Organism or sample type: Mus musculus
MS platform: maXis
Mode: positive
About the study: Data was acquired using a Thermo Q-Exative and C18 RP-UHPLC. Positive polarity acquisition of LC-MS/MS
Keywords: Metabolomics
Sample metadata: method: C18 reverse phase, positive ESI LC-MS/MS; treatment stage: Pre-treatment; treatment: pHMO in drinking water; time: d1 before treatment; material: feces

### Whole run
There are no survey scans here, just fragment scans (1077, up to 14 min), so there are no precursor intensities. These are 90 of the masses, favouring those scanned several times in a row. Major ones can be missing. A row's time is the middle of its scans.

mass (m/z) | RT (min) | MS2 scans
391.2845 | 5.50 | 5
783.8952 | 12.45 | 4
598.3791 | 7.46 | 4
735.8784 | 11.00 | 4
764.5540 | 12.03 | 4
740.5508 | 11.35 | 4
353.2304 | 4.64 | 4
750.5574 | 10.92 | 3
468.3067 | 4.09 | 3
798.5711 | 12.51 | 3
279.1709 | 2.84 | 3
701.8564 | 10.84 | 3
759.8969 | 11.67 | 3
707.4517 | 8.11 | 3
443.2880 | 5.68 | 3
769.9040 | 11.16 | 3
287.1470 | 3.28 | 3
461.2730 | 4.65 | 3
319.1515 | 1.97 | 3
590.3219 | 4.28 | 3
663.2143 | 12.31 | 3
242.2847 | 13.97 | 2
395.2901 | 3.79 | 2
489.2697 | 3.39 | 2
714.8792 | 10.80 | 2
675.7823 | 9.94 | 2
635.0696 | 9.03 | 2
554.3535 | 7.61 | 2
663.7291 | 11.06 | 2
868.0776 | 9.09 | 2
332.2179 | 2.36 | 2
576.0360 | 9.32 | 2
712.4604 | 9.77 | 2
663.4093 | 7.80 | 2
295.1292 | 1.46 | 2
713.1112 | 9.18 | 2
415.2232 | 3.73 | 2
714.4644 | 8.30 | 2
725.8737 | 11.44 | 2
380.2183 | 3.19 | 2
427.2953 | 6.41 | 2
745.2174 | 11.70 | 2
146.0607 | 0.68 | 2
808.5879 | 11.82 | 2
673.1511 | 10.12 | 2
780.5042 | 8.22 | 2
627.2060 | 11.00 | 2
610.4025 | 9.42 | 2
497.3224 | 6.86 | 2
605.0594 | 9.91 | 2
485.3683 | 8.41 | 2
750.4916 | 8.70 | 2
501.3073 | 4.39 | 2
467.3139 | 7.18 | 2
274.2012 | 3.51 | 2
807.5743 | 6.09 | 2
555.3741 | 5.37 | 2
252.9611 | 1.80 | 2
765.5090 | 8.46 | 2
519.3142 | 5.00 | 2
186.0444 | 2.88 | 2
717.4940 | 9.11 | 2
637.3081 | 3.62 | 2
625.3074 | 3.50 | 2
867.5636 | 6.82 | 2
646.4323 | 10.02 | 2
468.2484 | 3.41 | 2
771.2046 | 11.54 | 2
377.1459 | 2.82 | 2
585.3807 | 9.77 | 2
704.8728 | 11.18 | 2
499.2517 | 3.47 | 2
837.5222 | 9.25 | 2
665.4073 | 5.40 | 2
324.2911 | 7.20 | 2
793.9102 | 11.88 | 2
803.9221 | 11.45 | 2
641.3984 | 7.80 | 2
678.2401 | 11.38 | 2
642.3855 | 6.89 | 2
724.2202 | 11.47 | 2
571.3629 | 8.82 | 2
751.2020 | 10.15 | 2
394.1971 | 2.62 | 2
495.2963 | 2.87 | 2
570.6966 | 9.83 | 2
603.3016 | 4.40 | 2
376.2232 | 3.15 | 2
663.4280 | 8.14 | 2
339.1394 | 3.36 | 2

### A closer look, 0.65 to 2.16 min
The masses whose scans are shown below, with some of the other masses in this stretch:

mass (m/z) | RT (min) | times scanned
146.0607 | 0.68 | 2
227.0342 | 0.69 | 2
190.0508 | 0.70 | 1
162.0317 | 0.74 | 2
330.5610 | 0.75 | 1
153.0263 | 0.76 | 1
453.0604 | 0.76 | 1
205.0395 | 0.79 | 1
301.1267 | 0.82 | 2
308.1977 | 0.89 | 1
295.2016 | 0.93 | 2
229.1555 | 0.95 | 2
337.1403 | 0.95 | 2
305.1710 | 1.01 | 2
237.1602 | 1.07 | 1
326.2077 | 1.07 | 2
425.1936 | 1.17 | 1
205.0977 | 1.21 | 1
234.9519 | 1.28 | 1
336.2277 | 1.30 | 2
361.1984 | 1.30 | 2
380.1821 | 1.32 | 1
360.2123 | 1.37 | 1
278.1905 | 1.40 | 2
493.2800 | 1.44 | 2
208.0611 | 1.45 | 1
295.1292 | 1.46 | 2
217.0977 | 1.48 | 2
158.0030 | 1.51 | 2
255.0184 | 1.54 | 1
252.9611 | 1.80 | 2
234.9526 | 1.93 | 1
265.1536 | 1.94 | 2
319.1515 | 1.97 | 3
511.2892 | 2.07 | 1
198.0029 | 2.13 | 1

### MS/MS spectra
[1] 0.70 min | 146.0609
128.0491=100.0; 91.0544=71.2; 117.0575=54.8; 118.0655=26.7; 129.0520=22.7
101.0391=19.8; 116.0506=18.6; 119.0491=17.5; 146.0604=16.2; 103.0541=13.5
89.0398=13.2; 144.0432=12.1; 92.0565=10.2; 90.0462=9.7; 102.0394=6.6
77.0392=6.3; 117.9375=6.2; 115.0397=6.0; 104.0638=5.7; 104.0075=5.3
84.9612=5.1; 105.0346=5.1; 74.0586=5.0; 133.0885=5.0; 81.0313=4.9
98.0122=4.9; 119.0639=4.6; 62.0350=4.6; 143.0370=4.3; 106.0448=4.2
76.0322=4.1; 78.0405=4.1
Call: The ion is C9H8NO+. Class: Isoquinolines and derivatives.
Annotated peaks: 146.0604 C9H8NO+ (precursor); 128.0491 C9H6N+; 119.0491 C8H7O+; 118.0655 C8H8N+; 116.0506 C8H6N+; 105.0346 C7H5O+; 103.0541 C8H7+; 101.0391 C8H5+; 91.0544 C7H7+; 89.0398 C7H5+; 77.0392 C6H5+

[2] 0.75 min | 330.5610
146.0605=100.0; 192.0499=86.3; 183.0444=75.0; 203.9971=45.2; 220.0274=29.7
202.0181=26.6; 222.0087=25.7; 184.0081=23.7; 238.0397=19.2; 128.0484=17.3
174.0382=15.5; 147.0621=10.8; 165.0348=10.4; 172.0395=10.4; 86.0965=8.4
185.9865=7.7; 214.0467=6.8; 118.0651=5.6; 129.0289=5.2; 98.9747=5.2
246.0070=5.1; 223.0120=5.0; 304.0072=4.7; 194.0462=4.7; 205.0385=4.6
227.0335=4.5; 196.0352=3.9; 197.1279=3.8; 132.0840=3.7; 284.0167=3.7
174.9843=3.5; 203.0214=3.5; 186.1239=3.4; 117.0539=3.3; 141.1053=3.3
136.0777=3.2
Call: Small ions: 118.0651 C8H8N+, 86.0965 C5H12N+.

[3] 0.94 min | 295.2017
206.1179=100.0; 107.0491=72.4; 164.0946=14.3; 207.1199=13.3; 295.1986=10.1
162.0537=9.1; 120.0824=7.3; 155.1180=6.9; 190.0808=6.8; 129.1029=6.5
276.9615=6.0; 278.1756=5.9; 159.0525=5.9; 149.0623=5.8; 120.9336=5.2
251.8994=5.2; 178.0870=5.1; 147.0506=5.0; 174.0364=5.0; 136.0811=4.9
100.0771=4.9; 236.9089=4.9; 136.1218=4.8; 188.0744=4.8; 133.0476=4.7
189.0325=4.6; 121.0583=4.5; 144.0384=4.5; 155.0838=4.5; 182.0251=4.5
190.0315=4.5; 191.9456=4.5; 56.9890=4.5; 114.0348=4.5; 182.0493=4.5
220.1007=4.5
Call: C16H27N2O3+; most likely C16H26N2O3 as [M+H]+. No structure assigned.
Annotated peaks: 295.1986 C16H27N2O3+ (precursor); 278.1756 C16H24NO3+; 206.1179 C12H16NO2+; 178.0870 C10H12NO2+; 162.0537 C9H8NO2+; 155.1180 C8H15N2O+; 129.1029 C6H13N2O+; 107.0491 C7H7O+

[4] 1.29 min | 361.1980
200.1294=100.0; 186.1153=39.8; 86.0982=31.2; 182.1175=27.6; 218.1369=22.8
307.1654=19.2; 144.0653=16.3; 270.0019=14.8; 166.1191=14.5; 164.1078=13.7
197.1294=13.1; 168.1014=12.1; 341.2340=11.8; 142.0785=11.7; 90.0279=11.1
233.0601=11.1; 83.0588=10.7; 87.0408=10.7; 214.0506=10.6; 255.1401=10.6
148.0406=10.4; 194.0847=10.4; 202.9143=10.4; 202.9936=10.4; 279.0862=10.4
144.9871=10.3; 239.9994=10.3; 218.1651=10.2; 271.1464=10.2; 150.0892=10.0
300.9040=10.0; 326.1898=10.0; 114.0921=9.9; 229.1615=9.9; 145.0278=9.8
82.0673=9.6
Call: The ion is C16H29N2O7+. This scan alone may not settle the call.
Annotated peaks: 307.1654 C16H23N2O4+; 218.1369 C10H20NO4+; 200.1294 C10H18NO3+; 197.1294 C10H17N2O2+; 182.1175 C10H16NO2+; 168.1014 C9H14NO2+; 164.1078 C10H14NO+; 148.0406 C8H6NO2+; 145.0278 C9H5O2+; 144.9871 C3HN2O5+; 144.0653 C6H10NO3+; 114.0921 C6H12NO+

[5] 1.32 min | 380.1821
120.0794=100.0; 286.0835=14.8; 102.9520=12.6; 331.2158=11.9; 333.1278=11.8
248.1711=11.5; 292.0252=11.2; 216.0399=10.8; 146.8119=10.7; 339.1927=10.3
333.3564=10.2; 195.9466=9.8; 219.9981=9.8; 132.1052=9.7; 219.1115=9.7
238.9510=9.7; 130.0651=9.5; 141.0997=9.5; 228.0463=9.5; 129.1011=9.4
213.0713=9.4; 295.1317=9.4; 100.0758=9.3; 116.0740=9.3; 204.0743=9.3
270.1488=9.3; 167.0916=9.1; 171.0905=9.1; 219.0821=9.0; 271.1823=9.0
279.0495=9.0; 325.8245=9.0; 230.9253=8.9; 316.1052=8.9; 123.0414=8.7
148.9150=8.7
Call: Ion formula probably C18H26N3O6+.
Annotated peaks: 271.1823 C17H23N2O+; 270.1488 C17H20NO2+; 219.1115 C12H15N2O2+; 219.0821 C16H11O+; 171.0905 C11H11N2+; 167.0916 C6H15O5+; 130.0651 C9H8N+; 129.1011 C6H13N2O+; 120.0794 C8H10N+; 100.0758 C5H10NO+

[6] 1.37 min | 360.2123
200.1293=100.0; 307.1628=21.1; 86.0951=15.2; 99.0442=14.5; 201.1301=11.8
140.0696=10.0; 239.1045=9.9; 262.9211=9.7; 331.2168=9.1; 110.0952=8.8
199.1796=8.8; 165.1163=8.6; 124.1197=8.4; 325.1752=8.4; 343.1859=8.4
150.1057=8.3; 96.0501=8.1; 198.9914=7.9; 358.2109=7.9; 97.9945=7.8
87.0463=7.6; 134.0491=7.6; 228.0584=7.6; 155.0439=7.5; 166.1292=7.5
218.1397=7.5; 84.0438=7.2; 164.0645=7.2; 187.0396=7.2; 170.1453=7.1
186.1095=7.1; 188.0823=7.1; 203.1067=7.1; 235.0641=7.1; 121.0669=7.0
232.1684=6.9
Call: Ion formula probably C16H30N3O6+. This spectrum alone may not be enough to confirm it.
Annotated peaks: 343.1859 C16H27N2O6+; 325.1752 C16H25N2O5+; 307.1628 C16H23N2O4+; 232.1684 C15H22NO+; 218.1397 C10H20NO4+; 203.1067 C13H15O2+; 200.1293 C10H18NO3+; 199.1796 C11H23N2O+; 188.0823 C10H10N3O+; 187.0396 C11H7O3+; 155.0439 C6H7N2O3+; 140.0696 C7H10NO2+; 110.0952 C7H12N+; 99.0442 C5H7O2+; 86.0951 C5H12N+; 84.0438 C4H6NO+

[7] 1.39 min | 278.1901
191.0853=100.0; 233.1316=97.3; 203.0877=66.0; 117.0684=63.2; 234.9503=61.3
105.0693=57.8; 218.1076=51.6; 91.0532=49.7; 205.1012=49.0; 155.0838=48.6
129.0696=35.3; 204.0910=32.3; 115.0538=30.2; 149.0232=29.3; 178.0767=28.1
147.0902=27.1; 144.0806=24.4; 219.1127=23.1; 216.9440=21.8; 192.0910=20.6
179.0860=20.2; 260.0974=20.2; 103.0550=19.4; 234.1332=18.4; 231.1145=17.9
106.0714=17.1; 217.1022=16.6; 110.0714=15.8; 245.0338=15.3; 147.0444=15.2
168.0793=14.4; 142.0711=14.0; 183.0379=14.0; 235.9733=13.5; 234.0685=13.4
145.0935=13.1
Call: The ion is C20H24N+. Some main peaks are unassigned, so the spectrum may be mixed.

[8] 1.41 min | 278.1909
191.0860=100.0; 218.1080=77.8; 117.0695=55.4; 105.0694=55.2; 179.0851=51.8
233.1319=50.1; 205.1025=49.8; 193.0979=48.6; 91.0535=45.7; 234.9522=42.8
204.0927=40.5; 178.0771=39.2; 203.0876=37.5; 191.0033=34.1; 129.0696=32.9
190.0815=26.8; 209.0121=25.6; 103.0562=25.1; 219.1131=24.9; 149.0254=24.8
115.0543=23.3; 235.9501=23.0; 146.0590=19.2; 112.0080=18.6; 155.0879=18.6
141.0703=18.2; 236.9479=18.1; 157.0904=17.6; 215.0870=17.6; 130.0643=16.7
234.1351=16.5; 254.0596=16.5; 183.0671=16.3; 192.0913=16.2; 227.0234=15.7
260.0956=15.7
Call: The ion is C20H24N+. Class: Dibenzocycloheptenes.
Annotated peaks: 233.1319 C18H17+; 205.1025 C16H13+; 191.0860 C15H11+; 179.0851 C14H11+; 141.0703 C11H9+; 130.0643 C9H8N+; 129.0696 C10H9+; 117.0695 C9H9+; 115.0543 C9H7+; 105.0694 C8H9+; 91.0535 C7H7+

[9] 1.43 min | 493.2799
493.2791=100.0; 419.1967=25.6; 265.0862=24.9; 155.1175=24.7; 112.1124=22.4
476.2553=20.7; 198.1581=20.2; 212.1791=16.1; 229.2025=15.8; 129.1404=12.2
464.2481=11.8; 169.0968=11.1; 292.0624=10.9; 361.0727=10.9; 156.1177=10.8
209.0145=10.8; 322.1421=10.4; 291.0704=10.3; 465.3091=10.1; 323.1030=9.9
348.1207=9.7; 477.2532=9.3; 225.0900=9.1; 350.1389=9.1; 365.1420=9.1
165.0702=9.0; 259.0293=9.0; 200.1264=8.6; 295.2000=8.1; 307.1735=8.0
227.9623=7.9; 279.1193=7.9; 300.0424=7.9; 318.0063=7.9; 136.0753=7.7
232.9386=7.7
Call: Ion formula probably C28H37N4O4+. This spectrum alone may not be enough to confirm it.
Annotated peaks: 493.2791 C28H37N4O4+ (precursor); 477.2532 C27H33N4O4+; 476.2553 C28H34N3O4+; 419.1967 C25H27N2O4+; 350.1389 C21H20NO4+; 348.1207 C21H18NO4+; 323.1030 C18H15N2O4+; 322.1421 C20H20NO3+; 295.2000 C16H27N2O3+; 292.0624 C17H10NO4+; 265.0862 C17H13O3+; 229.2025 C11H25N4O+; 225.0900 C15H13O2+; 169.0968 C8H13N2O2+; 165.0702 C13H9+; 155.1175 C8H15N2O+; 136.0753 C8H10NO+; 112.1124 C7H14N+
Candidates for C28H36N4O4 [M+H]+, with the chance of each: O=C1C2c3cc(ccc3OC2c2ccc(O)cc2)C2CC(O)=NCCCN1CCCCNCCCN2 (0.26); O=C1CC2NCCCNCCCCN(CCCN1)C(=O)C=Cc1ccc(O)c(c1)Oc1ccc2cc1 (0.06); O=C1CC2NCCCNCCCCN(CCCN1)C(=O)C1c3c(cccc32)OC1c1ccc(O)cc1 (0.04); not listed (0.64)

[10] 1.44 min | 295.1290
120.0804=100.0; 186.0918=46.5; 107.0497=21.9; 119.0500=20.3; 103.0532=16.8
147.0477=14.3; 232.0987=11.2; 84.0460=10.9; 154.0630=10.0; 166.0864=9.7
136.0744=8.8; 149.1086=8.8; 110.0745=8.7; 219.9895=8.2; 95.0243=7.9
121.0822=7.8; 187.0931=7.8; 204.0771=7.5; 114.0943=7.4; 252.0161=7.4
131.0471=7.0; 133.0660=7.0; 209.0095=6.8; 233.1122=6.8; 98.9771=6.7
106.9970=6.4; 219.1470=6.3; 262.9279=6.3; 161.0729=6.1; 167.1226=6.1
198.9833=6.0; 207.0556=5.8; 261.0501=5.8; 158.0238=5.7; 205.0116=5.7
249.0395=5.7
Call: Likely Glutamylphenylalanine, NC(CCC(=O)NC(Cc1ccccc1)C(=O)O)C(=O)O (C14H18N2O5, [M+H]+). Class: Carboxylic acids and derivatives.
Annotated peaks: 207.0556 C13H7N2O+; 186.0918 C12H12NO+; 166.0864 C9H12NO2+ (piece *NC(Cc1ccccc1)C(=O)O); 149.1086 C9H13N2+; 136.0744 C8H10NO+; 133.0660 C9H9O+; 120.0804 C8H10N+ phenylalanine immonium; 119.0500 C8H7O+; 107.0497 C7H7O+; 106.9970 C2H3O5+; 103.0532 C8H7+; 95.0243 C4H3N2O+
Candidates for C14H18N2O5 [M+H]+, with the chance of each: Glutamylphenylalanine, NC(CCC(=O)NC(Cc1ccccc1)C(=O)O)C(=O)O (0.80); NC(=O)CCC(NC(Cc1ccccc1)C(=O)O)C(=O)O (0.15); not listed (0.05)

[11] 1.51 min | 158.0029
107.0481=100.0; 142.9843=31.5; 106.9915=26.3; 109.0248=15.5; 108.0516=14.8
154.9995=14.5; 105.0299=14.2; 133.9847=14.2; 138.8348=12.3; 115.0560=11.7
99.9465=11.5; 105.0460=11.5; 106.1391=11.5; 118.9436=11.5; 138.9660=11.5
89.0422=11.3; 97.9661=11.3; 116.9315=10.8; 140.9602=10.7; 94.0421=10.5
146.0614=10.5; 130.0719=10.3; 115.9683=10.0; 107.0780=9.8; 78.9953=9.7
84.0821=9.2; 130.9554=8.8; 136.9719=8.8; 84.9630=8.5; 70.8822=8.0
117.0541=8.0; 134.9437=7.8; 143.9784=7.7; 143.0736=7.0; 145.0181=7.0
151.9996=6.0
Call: Not annotated.

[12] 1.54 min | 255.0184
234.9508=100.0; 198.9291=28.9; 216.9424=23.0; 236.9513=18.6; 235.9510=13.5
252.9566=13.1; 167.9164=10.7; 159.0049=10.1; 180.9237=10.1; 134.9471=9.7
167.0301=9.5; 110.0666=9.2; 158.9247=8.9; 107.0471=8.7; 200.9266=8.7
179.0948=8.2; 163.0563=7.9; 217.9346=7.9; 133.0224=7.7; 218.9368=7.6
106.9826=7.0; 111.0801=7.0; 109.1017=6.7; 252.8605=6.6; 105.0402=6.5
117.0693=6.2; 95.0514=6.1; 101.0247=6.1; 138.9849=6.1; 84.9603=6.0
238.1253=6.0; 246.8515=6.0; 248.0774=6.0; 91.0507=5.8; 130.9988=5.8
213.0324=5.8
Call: Not annotated.

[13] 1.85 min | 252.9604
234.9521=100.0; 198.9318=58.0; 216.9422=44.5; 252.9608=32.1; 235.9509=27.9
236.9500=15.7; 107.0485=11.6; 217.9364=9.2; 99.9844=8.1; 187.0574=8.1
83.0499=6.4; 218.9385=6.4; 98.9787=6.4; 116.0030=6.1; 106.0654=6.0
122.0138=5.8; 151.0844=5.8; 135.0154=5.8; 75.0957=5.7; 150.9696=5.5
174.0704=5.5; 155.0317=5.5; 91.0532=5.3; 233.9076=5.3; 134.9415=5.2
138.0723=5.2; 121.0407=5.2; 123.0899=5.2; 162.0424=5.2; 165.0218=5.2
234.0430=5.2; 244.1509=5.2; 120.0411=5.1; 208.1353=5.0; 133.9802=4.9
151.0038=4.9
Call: Likely inorganic or metal-containing ion. This scan alone may not settle the call.

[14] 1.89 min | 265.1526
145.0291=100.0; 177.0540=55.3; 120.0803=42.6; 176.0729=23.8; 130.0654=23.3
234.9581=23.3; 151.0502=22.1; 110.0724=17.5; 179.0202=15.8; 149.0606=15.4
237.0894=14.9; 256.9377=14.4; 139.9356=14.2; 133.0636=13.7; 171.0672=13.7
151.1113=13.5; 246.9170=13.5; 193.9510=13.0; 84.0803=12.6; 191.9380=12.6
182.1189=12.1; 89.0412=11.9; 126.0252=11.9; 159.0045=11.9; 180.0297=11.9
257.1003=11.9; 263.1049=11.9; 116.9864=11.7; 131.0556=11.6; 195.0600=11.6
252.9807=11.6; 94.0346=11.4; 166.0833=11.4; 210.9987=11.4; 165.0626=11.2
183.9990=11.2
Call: Ion formula probably C14H21N2O3+. This scan alone may not settle the call. Some main peaks are unassigned, so the spectrum may be mixed.

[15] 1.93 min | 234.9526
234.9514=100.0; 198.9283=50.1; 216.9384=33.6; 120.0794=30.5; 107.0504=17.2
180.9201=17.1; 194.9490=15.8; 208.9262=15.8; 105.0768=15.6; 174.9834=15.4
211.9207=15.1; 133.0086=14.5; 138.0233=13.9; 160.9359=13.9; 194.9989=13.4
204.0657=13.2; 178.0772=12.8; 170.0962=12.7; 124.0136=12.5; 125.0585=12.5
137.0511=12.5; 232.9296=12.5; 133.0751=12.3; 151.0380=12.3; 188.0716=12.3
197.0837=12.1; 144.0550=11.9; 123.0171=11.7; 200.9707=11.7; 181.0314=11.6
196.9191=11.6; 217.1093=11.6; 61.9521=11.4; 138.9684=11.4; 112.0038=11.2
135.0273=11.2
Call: Mass differences fit 3 H2O to 180.9201.

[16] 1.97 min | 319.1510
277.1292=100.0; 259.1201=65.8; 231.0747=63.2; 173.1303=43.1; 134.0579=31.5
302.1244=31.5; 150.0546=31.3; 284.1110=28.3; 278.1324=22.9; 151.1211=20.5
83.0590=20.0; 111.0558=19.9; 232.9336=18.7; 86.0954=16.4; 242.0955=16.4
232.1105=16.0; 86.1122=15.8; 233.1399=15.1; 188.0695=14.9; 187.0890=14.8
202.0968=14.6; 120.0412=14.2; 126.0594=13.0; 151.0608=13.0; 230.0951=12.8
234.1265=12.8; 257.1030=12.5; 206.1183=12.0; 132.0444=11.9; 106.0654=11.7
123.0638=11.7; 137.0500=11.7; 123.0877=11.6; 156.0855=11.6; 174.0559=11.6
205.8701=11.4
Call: Ion formula probably C14H19N6O3+. This scan alone may not settle the call.
Annotated peaks: 302.1244 C14H16N5O3+; 277.1292 C13H17N4O3+; 259.1201 C13H15N4O2+; 257.1030 C13H13N4O2+; 233.1399 C12H17N4O+; 202.0968 C11H12N3O+; 174.0559 C10H8NO2+; 150.0546 C8H8NO2+; 132.0444 C8H6NO+; 111.0558 C5H7N2O+; 106.0654 C7H8N+; 86.0954 C5H12N+

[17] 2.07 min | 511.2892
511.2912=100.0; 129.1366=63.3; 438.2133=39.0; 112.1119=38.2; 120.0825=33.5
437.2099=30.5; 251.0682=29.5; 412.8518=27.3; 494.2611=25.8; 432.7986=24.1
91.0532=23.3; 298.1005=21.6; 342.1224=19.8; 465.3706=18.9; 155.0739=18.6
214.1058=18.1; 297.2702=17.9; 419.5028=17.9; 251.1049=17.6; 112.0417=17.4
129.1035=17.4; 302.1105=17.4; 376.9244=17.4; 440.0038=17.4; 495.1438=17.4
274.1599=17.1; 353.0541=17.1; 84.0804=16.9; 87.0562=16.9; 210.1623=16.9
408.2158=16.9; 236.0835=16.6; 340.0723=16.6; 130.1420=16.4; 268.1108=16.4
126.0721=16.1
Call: Mass differences fit NH3 to 494.2611. Small ions: 129.1035 C6H13N2O+, 112.1119 C7H14N+, 87.0562 C3H7N2O+, 84.0804 C5H10N+.

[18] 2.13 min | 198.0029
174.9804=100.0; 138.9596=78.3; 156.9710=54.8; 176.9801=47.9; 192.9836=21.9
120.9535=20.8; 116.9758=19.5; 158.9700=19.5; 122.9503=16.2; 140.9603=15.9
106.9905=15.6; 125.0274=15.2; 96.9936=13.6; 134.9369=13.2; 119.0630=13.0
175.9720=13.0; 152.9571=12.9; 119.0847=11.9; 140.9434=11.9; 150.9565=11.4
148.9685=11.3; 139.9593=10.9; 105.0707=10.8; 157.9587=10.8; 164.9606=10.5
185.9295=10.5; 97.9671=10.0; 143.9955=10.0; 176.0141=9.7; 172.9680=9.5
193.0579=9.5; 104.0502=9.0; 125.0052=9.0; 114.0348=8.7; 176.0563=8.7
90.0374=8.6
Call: Unassigned.

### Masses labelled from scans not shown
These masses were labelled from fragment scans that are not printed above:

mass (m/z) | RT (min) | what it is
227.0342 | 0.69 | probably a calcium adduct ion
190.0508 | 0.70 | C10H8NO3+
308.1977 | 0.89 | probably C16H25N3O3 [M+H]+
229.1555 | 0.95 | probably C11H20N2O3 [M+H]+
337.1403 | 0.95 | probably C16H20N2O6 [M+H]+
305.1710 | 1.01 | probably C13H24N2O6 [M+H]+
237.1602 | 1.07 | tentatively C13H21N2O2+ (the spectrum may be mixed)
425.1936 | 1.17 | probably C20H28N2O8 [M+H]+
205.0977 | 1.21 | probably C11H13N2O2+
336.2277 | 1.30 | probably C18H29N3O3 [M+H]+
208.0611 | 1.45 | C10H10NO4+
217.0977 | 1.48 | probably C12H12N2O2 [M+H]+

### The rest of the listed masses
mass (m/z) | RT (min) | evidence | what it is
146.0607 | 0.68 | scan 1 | C9H8NO+
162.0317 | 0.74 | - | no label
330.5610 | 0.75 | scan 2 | no label
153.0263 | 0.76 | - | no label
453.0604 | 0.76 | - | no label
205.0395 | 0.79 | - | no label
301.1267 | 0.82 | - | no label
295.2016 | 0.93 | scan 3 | probably C16H26N2O3 [M+H]+
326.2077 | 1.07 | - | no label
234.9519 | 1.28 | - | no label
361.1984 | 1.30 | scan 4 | probably C16H29N2O7+
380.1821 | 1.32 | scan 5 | tentatively C18H26N3O6+
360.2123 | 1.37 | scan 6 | tentatively C16H30N3O6+
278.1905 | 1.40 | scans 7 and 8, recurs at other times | probably C20H24N+ (the spectrum may be mixed) (perhaps background, or a peak's tail)
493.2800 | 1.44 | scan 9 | tentatively C28H37N4O4+
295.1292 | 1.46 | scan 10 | likely Glutamylphenylalanine, C14H18N2O5 [M+H]+
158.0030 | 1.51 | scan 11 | no label
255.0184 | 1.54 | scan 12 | no label
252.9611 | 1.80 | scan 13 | probably an inorganic or metal-containing ion
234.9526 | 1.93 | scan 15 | no label
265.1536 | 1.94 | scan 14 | tentatively C14H21N2O3+ (the spectrum may be mixed)
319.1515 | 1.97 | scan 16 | tentatively C14H19N6O3+
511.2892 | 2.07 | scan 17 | no label
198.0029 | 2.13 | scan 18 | no label